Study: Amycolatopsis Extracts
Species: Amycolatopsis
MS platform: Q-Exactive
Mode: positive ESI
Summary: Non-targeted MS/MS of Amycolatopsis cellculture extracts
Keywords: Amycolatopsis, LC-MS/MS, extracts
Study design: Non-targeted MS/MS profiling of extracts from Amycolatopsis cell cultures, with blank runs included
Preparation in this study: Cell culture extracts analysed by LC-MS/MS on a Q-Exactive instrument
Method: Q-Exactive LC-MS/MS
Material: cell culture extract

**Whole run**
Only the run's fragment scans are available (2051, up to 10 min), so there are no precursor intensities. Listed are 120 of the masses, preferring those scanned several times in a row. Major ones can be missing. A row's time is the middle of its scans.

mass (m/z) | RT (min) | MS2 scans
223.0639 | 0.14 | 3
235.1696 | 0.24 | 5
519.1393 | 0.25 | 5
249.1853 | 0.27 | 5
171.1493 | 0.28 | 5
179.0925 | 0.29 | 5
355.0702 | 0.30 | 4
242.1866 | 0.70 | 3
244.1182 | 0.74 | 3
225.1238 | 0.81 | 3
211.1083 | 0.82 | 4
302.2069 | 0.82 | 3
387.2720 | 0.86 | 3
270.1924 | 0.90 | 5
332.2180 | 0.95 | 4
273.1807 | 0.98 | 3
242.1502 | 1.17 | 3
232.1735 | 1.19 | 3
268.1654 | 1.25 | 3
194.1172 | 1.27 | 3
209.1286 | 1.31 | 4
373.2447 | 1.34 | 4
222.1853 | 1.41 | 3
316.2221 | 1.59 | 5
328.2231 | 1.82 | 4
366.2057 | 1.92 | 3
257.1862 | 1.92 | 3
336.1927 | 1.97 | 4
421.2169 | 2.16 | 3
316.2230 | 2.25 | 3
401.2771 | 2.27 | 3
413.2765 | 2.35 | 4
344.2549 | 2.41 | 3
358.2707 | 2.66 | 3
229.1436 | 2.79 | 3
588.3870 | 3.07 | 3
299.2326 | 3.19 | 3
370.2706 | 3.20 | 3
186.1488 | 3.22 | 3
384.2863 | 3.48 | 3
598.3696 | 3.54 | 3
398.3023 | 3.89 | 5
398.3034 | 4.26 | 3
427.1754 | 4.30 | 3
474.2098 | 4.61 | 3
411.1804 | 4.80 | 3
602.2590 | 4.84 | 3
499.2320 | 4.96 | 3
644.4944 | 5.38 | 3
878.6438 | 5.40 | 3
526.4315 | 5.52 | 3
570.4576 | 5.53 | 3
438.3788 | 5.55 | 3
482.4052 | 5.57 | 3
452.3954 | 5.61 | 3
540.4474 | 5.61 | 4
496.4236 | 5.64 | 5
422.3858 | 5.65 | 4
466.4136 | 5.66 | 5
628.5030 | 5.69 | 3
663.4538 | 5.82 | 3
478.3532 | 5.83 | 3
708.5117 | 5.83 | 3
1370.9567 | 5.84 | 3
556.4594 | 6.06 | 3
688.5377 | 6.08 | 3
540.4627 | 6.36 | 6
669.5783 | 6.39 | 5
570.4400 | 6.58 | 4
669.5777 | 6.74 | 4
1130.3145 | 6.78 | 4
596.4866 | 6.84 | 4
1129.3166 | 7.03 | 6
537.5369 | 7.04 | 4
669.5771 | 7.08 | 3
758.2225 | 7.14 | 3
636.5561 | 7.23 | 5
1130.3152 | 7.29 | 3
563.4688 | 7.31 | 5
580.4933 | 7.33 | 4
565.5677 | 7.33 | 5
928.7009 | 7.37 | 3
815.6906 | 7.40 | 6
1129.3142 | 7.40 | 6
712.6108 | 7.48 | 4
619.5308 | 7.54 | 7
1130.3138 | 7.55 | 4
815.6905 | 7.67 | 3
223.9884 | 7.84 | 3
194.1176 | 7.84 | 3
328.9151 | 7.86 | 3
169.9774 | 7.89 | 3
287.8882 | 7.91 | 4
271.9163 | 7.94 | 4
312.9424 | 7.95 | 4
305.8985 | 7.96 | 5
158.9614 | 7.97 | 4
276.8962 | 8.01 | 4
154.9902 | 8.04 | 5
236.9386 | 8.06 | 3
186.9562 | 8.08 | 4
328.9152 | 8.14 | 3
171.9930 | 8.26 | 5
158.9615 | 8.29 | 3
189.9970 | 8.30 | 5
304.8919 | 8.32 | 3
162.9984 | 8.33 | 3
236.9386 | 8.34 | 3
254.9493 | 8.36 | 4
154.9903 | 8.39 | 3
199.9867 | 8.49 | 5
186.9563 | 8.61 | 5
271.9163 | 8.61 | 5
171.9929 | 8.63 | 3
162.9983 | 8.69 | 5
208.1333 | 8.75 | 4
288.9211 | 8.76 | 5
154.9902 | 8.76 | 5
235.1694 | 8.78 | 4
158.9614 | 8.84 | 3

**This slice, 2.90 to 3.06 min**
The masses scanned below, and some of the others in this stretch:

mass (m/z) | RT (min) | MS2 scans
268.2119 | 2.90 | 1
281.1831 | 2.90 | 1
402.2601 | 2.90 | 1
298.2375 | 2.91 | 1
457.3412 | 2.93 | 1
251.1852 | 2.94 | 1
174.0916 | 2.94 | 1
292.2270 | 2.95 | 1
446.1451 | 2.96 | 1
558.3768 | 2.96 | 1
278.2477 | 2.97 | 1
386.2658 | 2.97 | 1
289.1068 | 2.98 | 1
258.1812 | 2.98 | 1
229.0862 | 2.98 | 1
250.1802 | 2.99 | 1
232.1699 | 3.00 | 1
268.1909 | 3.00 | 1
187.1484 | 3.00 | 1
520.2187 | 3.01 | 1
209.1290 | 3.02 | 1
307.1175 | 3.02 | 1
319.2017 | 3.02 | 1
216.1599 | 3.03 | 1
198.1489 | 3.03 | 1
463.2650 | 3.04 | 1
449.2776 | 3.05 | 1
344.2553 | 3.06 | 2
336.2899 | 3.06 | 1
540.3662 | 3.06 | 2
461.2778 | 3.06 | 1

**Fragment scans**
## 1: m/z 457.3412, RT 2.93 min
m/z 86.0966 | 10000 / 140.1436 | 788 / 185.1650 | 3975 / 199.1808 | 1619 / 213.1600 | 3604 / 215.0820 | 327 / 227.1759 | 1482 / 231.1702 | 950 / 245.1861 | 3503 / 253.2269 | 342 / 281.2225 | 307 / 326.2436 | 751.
C23H45N4O5+; most likely C23H44N4O5 as [M+H]+. No structure assigned.
Peaks: m/z 86.0966 C5H12N+; m/z 140.1436 C9H18N+; m/z 185.1650 C10H21N2O+; m/z 199.1808 C11H23N2O+; m/z 213.1600 C11H21N2O2+; m/z 227.1759 C12H23N2O2+; m/z 231.1702 C11H23N2O3+; m/z 245.1861 C12H25N2O3+; m/z 326.2436 C17H32N3O3+

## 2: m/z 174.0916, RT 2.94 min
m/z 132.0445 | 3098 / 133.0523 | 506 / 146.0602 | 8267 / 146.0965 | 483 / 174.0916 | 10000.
Ion formula C11H12NO+; adduct and structure open.
Ranked candidates for C11H13NO2 [M+H-H2O]+: 3-hydroxy-3-propyl-1H-indol-2-one, CCCC1(O)C(=O)Nc2ccccc21 (0.08); 3-(2-hydroxypropyl)-1H-indol-5-ol, CC(O)Cc1c[nH]c2ccc(O)cc12 (0.04); other (0.88)
Peaks: m/z 132.0445 C8H6NO+ (C3H6 lost); m/z 146.0602 C9H8NO+ (C2H4 lost); m/z 146.0965 C10H12N+ (CO lost); m/z 174.0916 precursor

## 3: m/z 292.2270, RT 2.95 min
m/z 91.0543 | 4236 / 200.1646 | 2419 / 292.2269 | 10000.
C18H30NO2+; most likely C18H30NO2 as [M]+. No structure assigned.
Ranked candidates: C[N+](C)(CCCCCCCCC(=O)O)Cc1ccccc1 as [M]+ (in silico) (0.16); 11-(benzylamino)undecanoic acid, O=C(O)CCCCCCCCCCNCc1ccccc1 as [M+H]+ (0.04); other (0.80)
Peaks: m/z 91.0543 C7H7+; m/z 200.1646 C11H22NO2+ (C7H8 lost); m/z 292.2269 precursor

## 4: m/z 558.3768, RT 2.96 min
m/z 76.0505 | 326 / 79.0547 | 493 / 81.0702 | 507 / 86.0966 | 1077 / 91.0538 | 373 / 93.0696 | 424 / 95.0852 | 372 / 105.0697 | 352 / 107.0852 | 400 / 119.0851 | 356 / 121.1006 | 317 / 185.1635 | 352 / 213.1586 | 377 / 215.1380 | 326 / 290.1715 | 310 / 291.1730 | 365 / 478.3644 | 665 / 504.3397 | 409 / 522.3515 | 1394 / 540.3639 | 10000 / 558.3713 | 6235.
Small ions: 86.0966 C5H12N+, 81.0702 C6H9+. Candidate ion formulas, none certain: C28H52N3O8+, score 0.24.

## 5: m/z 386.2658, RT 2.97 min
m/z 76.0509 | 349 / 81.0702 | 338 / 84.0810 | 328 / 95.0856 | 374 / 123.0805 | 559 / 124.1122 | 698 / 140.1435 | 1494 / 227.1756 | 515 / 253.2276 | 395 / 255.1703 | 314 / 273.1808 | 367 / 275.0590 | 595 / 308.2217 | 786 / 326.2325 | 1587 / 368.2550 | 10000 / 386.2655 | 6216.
Best ion formula, uncertain: C19H36N3O5+.
Peaks: m/z 123.0805 C8H11O+; m/z 124.1122 C8H14N+; m/z 140.1435 C9H18N+; m/z 227.1756 C12H23N2O2+; m/z 308.2217 C18H30NO3+ (CH6N2O2 lost); m/z 326.2325 C18H32NO4+ (CH4N2O lost); m/z 368.2550 C19H34N3O4+ (H2O lost); m/z 386.2655 precursor

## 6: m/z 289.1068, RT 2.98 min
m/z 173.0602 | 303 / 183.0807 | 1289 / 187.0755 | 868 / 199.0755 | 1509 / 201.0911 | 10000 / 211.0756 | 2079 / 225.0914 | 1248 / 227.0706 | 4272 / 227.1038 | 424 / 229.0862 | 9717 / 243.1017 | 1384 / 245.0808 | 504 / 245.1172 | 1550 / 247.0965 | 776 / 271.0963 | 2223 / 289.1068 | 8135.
Ion formula C16H17O5+; adduct and structure open.
Peaks: m/z 183.0807 C13H11O+; m/z 187.0755 C12H11O2+; m/z 199.0755 C13H11O2+ (C3H6O3 lost); m/z 201.0911 C13H13O2+ (C3H4O3 lost); m/z 211.0756 C14H11O2+ (C2H6O3 lost); m/z 225.0914 C15H13O2+ (CH2O2 + H2O lost); m/z 227.0706 C14H11O3+ (C2H6O2 lost); m/z 229.0862 C14H13O3+ (C2H4O2 lost); m/z 243.1017 C15H15O3+ (CH2O2 lost); m/z 245.0808 C14H13O4+ (C2H4O lost); m/z 245.1172 C15H17O3+ (CO2 lost); m/z 247.0965 C14H15O4+ (C2H2O lost); m/z 271.0963 C16H15O4+ (H2O lost); m/z 289.1068 precursor

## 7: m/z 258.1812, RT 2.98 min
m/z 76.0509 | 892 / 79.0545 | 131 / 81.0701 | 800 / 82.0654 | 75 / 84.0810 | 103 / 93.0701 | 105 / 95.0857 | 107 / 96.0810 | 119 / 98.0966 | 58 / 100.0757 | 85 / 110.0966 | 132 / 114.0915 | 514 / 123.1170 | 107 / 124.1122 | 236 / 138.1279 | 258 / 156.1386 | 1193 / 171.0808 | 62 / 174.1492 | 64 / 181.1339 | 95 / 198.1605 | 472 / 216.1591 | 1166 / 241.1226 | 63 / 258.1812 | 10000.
Best ion formula, uncertain: C12H24N3O3+.
Peaks: m/z 79.0545 C6H7+; m/z 81.0701 C6H9+; m/z 82.0654 C5H8N+; m/z 84.0810 C5H10N+; m/z 93.0701 C7H9+; m/z 95.0857 C7H11+; m/z 96.0810 C6H10N+; m/z 98.0966 C6H12N+; m/z 100.0757 C5H10NO+; m/z 110.0966 C7H12N+; m/z 114.0915 C6H12NO+; m/z 123.1170 C9H15+; m/z 124.1122 C8H14N+; m/z 138.1279 C9H16N+; m/z 156.1386 C9H18NO+; m/z 174.1492 C9H20NO2+ (C3H4N2O lost); m/z 181.1339 C10H17N2O+ (C2H7NO2 lost); m/z 198.1605 C10H20N3O+ (C2H4O2 lost); m/z 216.1591 C11H22NO3+ (CH2N2 lost); m/z 258.1812 precursor

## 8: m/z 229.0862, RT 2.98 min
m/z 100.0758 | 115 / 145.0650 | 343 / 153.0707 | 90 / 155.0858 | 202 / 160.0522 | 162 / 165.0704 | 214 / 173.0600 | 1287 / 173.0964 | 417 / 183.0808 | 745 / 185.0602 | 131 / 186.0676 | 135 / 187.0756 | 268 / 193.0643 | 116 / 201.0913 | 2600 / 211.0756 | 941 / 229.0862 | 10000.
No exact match. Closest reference: 8-hydroxy-3-(4-oxopentyl)-3,4-dihydroisochromen-1-one, CC(=O)CCCC1Cc2cccc(O)c2C(=O)O1 ([M+H-2H2O]+ 213.0910), shifted by +15.9949 (+O). That gives C14H13O3+. Probably an extra oxygen (hydroxylated or oxidized form); the site is not known. The link is tentative.
Peaks: m/z 145.0650 C10H9O+ (C4H4O2 lost); m/z 153.0707 C12H9+ (C2H4O3 lost); m/z 165.0704 C13H9+ (CH2O2 + H2O lost); m/z 173.0600 C11H9O2+ (C3H4O lost); m/z 173.0964 C12H13O+ (C2O2 lost); m/z 183.0808 C13H11O+ (CH2O2 lost); m/z 185.0602 C12H9O2+ (C2H4O lost); m/z 187.0756 C12H11O2+ (C2H2O lost); m/z 193.0643 C14H9O+ (2 H2O lost); m/z 201.0913 C13H13O2+ (CO lost); m/z 211.0756 C14H11O2+ (H2O lost); m/z 229.0862 precursor

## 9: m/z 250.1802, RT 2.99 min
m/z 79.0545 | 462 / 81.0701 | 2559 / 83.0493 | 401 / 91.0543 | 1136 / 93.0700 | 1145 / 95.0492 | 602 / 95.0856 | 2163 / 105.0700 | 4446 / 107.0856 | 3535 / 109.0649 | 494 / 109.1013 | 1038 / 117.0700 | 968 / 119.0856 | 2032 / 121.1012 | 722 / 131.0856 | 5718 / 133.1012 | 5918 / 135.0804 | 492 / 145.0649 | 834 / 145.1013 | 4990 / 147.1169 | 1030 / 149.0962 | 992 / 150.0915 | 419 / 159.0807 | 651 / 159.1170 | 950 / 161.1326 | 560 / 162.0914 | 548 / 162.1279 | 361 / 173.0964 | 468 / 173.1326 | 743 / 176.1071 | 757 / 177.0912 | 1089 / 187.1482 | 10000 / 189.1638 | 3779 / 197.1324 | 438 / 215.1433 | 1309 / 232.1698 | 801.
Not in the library, but it fragments like 8a-methyl-3,5-dimethylidene-dodecahydronaphtho[2,3-b]furan-2-one (C=C1C(=O)OC2CC3(C)CCCC(=C)C3CC12) offset by +17.0265 = +H3N. That gives C15H24NO2+. The link is tentative.
Peaks: m/z 79.0545 C6H7+; m/z 81.0701 C6H9+; m/z 91.0543 C7H7+; m/z 93.0700 C7H9+; m/z 95.0856 C7H11+; m/z 105.0700 C8H9+; m/z 107.0856 C8H11+; m/z 109.1013 C8H13+; m/z 117.0700 C9H9+; m/z 119.0856 C9H11+; m/z 121.1012 C9H13+; m/z 131.0856 C10H11+; m/z 133.1012 C10H13+; m/z 145.1013 C11H13+; m/z 147.1169 C11H15+; m/z 150.0915 C9H12NO+; m/z 159.1170 C12H15+ (C3H9NO2 lost); m/z 161.1326 C12H17+ (C3H7NO2 lost); m/z 162.0914 C10H12NO+ (C5H12O lost); m/z 162.1279 C11H16N+ (C4H8O2 lost); m/z 173.0964 C12H13O+; m/z 173.1326 C13H17+ (C2H7NO2 lost); m/z 176.1071 C11H14NO+ (C4H10O lost); m/z 177.0912 C11H13O2+ (C4H11N lost); m/z 187.1482 C14H19+ (CH5NO2 lost); m/z 197.1324 C15H17+ (2 H2O + NH3 lost); m/z 215.1433 C15H19O+ (H2O + NH3 lost); m/z 232.1698 C15H22NO+ (H2O lost)

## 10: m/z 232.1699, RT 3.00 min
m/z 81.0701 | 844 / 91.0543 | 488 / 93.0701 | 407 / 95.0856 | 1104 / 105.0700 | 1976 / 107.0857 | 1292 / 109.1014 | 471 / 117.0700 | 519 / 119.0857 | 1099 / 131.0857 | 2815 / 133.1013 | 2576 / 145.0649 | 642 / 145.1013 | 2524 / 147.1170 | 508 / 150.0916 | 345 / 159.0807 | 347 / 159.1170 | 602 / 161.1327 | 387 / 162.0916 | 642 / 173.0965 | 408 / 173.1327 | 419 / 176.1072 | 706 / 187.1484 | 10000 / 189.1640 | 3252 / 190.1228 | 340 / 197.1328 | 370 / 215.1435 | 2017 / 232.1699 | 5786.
Ion formula C15H22NO+; adduct and structure open.
Peaks: m/z 81.0701 C6H9+; m/z 91.0543 C7H7+; m/z 93.0701 C7H9+; m/z 95.0856 C7H11+; m/z 105.0700 C8H9+; m/z 107.0857 C8H11+; m/z 109.1014 C8H13+; m/z 117.0700 C9H9+; m/z 119.0857 C9H11+; m/z 131.0857 C10H11+; m/z 133.1013 C10H13+ (C5H9NO lost); m/z 145.0649 C10H9O+ (C5H13N lost); m/z 145.1013 C11H13+ (C4H9NO lost); m/z 147.1170 C11H15+ (C4H7NO lost); m/z 159.1170 C12H15+ (C3H7NO lost); m/z 162.0916 C10H12NO+ (C5H10 lost); m/z 173.0965 C12H13O+ (C3H9N lost); m/z 173.1327 C13H17+ (C2H5NO lost); m/z 176.1072 C11H14NO+ (C4H8 lost); m/z 187.1484 C14H19+ (CH3NO lost); m/z 189.1640 C14H21+ (HNCO lost); m/z 215.1435 C15H19O+ (NH3 lost); m/z 232.1699 precursor

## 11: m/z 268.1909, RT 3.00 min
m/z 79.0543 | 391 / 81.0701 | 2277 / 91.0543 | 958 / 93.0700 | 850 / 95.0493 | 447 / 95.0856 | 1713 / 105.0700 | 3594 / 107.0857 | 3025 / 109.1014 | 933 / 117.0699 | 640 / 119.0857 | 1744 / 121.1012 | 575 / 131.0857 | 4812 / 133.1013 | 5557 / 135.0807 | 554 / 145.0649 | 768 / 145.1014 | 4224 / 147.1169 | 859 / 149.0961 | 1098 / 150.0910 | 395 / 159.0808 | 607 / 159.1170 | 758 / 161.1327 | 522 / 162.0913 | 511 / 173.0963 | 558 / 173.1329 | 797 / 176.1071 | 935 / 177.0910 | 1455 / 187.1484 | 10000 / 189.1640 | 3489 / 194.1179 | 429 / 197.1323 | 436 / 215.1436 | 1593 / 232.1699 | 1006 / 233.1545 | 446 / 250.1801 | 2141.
Ion formula C15H26NO3+; adduct and structure open.
Peaks: m/z 81.0701 C6H9+; m/z 91.0543 C7H7+; m/z 93.0700 C7H9+; m/z 95.0493 C6H7O+; m/z 95.0856 C7H11+; m/z 105.0700 C8H9+; m/z 107.0857 C8H11+; m/z 109.1014 C8H13+; m/z 117.0699 C9H9+; m/z 119.0857 C9H11+; m/z 121.1012 C9H13+; m/z 131.0857 C10H11+; m/z 133.1013 C10H13+; m/z 135.0807 C9H11O+; m/z 145.0649 C10H9O+; m/z 145.1014 C11H13+; m/z 147.1169 C11H15+; m/z 149.0961 C10H13O+; m/z 159.1170 C12H15+; m/z 161.1327 C12H17+; m/z 173.0963 C12H13O+; m/z 173.1329 C13H17+; m/z 187.1484 C14H19+; m/z 189.1640 C14H21+ (CH5NO3 lost); m/z 194.1179 C11H16NO2+ (C4H10O lost); m/z 197.1323 C15H17+; m/z 215.1436 C15H19O+ (2 H2O + NH3 lost); m/z 232.1699 C15H22NO+ (2 H2O lost); m/z 233.1545 C15H21O2+ (H2O + NH3 lost); m/z 250.1801 C15H24NO2+ (H2O lost)

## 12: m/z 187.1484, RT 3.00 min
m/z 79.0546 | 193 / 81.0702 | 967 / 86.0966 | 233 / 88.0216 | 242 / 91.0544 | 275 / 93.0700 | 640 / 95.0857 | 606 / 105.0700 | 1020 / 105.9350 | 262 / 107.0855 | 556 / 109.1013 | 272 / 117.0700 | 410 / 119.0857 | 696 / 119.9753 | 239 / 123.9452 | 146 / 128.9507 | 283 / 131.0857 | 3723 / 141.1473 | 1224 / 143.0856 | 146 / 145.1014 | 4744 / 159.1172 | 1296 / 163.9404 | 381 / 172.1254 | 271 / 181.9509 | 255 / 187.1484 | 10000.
Ion formula C14H19+; adduct and structure open.
Peaks: m/z 79.0546 C6H7+; m/z 81.0702 C6H9+; m/z 91.0544 C7H7+ (C7H12 lost); m/z 93.0700 C7H9+ (C7H10 lost); m/z 95.0857 C7H11+ (C7H8 lost); m/z 105.0700 C8H9+ (C6H10 lost); m/z 107.0855 C8H11+ (C6H8 lost); m/z 109.1013 C8H13+ (C6H6 lost); m/z 117.0700 C9H9+ (C5H10 lost); m/z 119.0857 C9H11+ (C5H8 lost); m/z 131.0857 C10H11+ (C4H8 lost); m/z 145.1014 C11H13+ (C3H6 lost); m/z 159.1172 C12H15+ (C2H4 lost); m/z 187.1484 precursor

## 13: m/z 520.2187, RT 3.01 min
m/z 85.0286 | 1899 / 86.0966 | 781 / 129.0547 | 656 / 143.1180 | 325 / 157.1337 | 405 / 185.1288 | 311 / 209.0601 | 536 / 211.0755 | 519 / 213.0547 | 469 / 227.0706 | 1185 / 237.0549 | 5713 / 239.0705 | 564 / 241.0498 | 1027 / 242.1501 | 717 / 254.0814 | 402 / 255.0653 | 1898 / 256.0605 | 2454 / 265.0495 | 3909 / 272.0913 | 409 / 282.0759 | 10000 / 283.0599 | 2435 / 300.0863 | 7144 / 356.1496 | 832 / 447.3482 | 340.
Candidate ion formulas, none certain: C26H34NO10+, score 0.71. If C26H34NO10+: fragments: 356.1496 C20H22NO5+, 300.0863 C16H14NO5+, 283.0599 C16H11O5+, 282.0759 C16H12NO4+, 272.0913 C15H14NO4+, 265.0495 C16H9O4+, 256.0605 C14H10NO4+, 255.0653 C15H11O4+, 254.0814 C15H12NO3+, 241.0498 C14H9O4+, 239.0705 C15H11O3+, 237.0549 C15H9O3+, 227.0706 C14H11O3+, 213.0547 C13H9O3+, 211.0755 C14H11O2+, 209.0601 C14H9O2+, 129.0547 C6H9O3+, 85.0286 C4H5O2+.

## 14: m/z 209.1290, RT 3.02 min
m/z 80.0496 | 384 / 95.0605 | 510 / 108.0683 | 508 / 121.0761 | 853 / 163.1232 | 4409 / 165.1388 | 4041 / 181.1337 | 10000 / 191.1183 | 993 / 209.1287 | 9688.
Ion formula C11H17N2O2+; adduct and structure open.
Peaks: m/z 95.0605 C5H7N2+; m/z 121.0761 C7H9N2+ (C4H8O2 lost); m/z 163.1232 C10H15N2+ (CH2O2 lost); m/z 165.1388 C10H17N2+ (CO2 lost); m/z 181.1337 C10H17N2O+ (CO lost); m/z 191.1183 C11H15N2O+ (H2O lost); m/z 209.1287 precursor

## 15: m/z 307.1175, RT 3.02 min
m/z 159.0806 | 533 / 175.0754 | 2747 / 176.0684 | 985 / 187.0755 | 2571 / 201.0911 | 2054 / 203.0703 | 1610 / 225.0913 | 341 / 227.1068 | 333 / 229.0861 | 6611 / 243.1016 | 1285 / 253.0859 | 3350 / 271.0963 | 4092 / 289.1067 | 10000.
C16H19O6+; most likely C16H18O6 as [M+H]+. No structure assigned.
Ranked candidates for C16H18O6 [M+H]+: Fogacin, CC1OC(CC(=O)O)Cc2cc3c(c(O)c21)C(=O)CCC3O (0.11); other (0.89)
Peaks: m/z 159.0806 C11H11O+; m/z 175.0754 C11H11O2+; m/z 187.0755 C12H11O2+; m/z 201.0911 C13H13O2+; m/z 203.0703 C12H11O3+; m/z 229.0861 C14H13O3+ (C2H6O3 lost); m/z 243.1016 C15H15O3+ (CH2O2 + H2O lost); m/z 253.0859 C16H13O3+ (3 H2O lost); m/z 271.0963 C16H15O4+ (2 H2O lost); m/z 289.1067 C16H17O5+ (H2O lost)

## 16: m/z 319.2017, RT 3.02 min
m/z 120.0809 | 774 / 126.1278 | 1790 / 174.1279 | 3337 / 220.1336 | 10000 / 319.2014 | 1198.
Best ion formula, uncertain: C18H27N2O3+.
Peaks: m/z 120.0809 C8H10N+; m/z 126.1278 C8H16N+; m/z 174.1279 C12H16N+; m/z 220.1336 C13H18NO2+ (C5H9NO lost); m/z 319.2014 precursor

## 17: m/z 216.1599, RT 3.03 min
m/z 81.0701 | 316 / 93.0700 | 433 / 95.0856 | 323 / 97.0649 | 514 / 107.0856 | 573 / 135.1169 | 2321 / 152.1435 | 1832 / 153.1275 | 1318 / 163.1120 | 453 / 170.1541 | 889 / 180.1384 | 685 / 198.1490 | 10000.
Ion formula C11H22NO3+; adduct and structure open.
Peaks: m/z 93.0700 C7H9+; m/z 97.0649 C6H9O+; m/z 107.0856 C8H11+; m/z 135.1169 C10H15+; m/z 152.1435 C10H18N+ (CH2O2 + H2O lost); m/z 153.1275 C10H17O+ (CH5NO2 lost); m/z 163.1120 C11H15O+ (2 H2O + NH3 lost); m/z 170.1541 C10H20NO+ (CH2O2 lost); m/z 180.1384 C11H18NO+ (2 H2O lost); m/z 198.1490 C11H20NO2+ (H2O lost)

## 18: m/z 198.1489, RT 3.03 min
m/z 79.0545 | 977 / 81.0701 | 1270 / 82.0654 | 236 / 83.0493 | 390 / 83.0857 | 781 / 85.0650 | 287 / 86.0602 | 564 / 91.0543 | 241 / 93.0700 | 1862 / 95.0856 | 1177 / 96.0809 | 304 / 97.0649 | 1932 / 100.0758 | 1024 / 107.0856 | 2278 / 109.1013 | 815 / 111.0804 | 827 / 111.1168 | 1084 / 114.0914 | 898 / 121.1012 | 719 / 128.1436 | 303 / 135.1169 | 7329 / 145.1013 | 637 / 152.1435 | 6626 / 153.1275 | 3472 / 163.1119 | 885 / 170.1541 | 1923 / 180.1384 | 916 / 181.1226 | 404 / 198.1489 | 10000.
Ion formula C11H20NO2+; adduct and structure open.
Peaks: m/z 79.0545 C6H7+; m/z 81.0701 C6H9+; m/z 83.0493 C5H7O+; m/z 83.0857 C6H11+; m/z 86.0602 C4H8NO+; m/z 93.0700 C7H9+; m/z 95.0856 C7H11+; m/z 96.0809 C6H10N+; m/z 97.0649 C6H9O+; m/z 100.0758 C5H10NO+ (C6H10O lost); m/z 107.0856 C8H11+ (C3H9NO2 lost); m/z 109.1013 C8H13+ (C3H7NO2 lost); m/z 111.0804 C7H11O+ (C4H9NO lost); m/z 111.1168 C8H15+ (C3H5NO2 lost); m/z 114.0914 C6H12NO+ (C5H8O lost); m/z 121.1012 C9H13+ (C2H7NO2 lost); m/z 128.1436 C8H18N+ (C3H2O2 lost); m/z 135.1169 C10H15+ (CH5NO2 lost); m/z 145.1013 C11H13+ (2 H2O + NH3 lost); m/z 152.1435 C10H18N+ (CH2O2 lost); m/z 153.1275 C10H17O+ (CH3NO lost); m/z 163.1119 C11H15O+ (H2O + NH3 lost); m/z 170.1541 C10H20NO+ (CO lost); m/z 180.1384 C11H18NO+ (H2O lost); m/z 181.1226 C11H17O2+ (NH3 lost); m/z 198.1489 precursor

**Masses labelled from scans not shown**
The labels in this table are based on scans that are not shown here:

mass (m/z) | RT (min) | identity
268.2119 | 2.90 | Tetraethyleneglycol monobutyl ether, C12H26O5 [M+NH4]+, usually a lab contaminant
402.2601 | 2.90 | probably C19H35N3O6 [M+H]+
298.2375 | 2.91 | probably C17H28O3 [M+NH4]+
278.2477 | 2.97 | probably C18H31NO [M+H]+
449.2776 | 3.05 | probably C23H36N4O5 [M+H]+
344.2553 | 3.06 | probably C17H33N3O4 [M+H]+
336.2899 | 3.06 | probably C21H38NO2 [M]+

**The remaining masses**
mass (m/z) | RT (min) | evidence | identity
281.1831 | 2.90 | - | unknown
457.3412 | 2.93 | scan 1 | probably C23H44N4O5 [M+H]+
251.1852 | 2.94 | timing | probably [M+H]+ of the molecule that gives 268.2119 (Tetraethyleneglycol monobutyl ether), usually a lab contaminant
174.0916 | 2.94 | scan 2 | C11H12NO+
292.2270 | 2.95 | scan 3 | probably C18H30NO2 [M]+
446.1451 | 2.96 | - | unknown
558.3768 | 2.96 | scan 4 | unknown
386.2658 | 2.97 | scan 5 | tentatively C19H36N3O5+
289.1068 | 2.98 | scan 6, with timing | probably [M+H-H2O]+ of the molecule that gives 307.1175 (C16H18O6)
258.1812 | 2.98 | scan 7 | tentatively C12H24N3O3+
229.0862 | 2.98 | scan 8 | C14H13O3+
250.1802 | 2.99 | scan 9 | C15H24NO2+
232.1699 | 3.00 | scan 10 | C15H22NO+
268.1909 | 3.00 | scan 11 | C15H26NO3+
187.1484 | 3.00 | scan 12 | C14H19+
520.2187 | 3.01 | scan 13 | unknown
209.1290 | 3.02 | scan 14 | C11H17N2O2+
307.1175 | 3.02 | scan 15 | probably C16H18O6 [M+H]+
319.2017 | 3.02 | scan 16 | tentatively C18H27N2O3+
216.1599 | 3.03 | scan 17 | C11H22NO3+
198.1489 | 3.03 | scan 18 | C11H20NO2+
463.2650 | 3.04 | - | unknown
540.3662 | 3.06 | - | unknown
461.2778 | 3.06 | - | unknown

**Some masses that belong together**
- At 2.90 min, 2 masses probably come from one molecule, Tetraethyleneglycol monobutyl ether (C12H26O5), usually a lab contaminant: 268.2119 [M+NH4]+ and 251.1852 [M+H]+.
- At 3.02 min, 2 masses probably come from one molecule, C16H18O6: 307.1175 [M+H]+ and 289.1068 [M+H-H2O]+.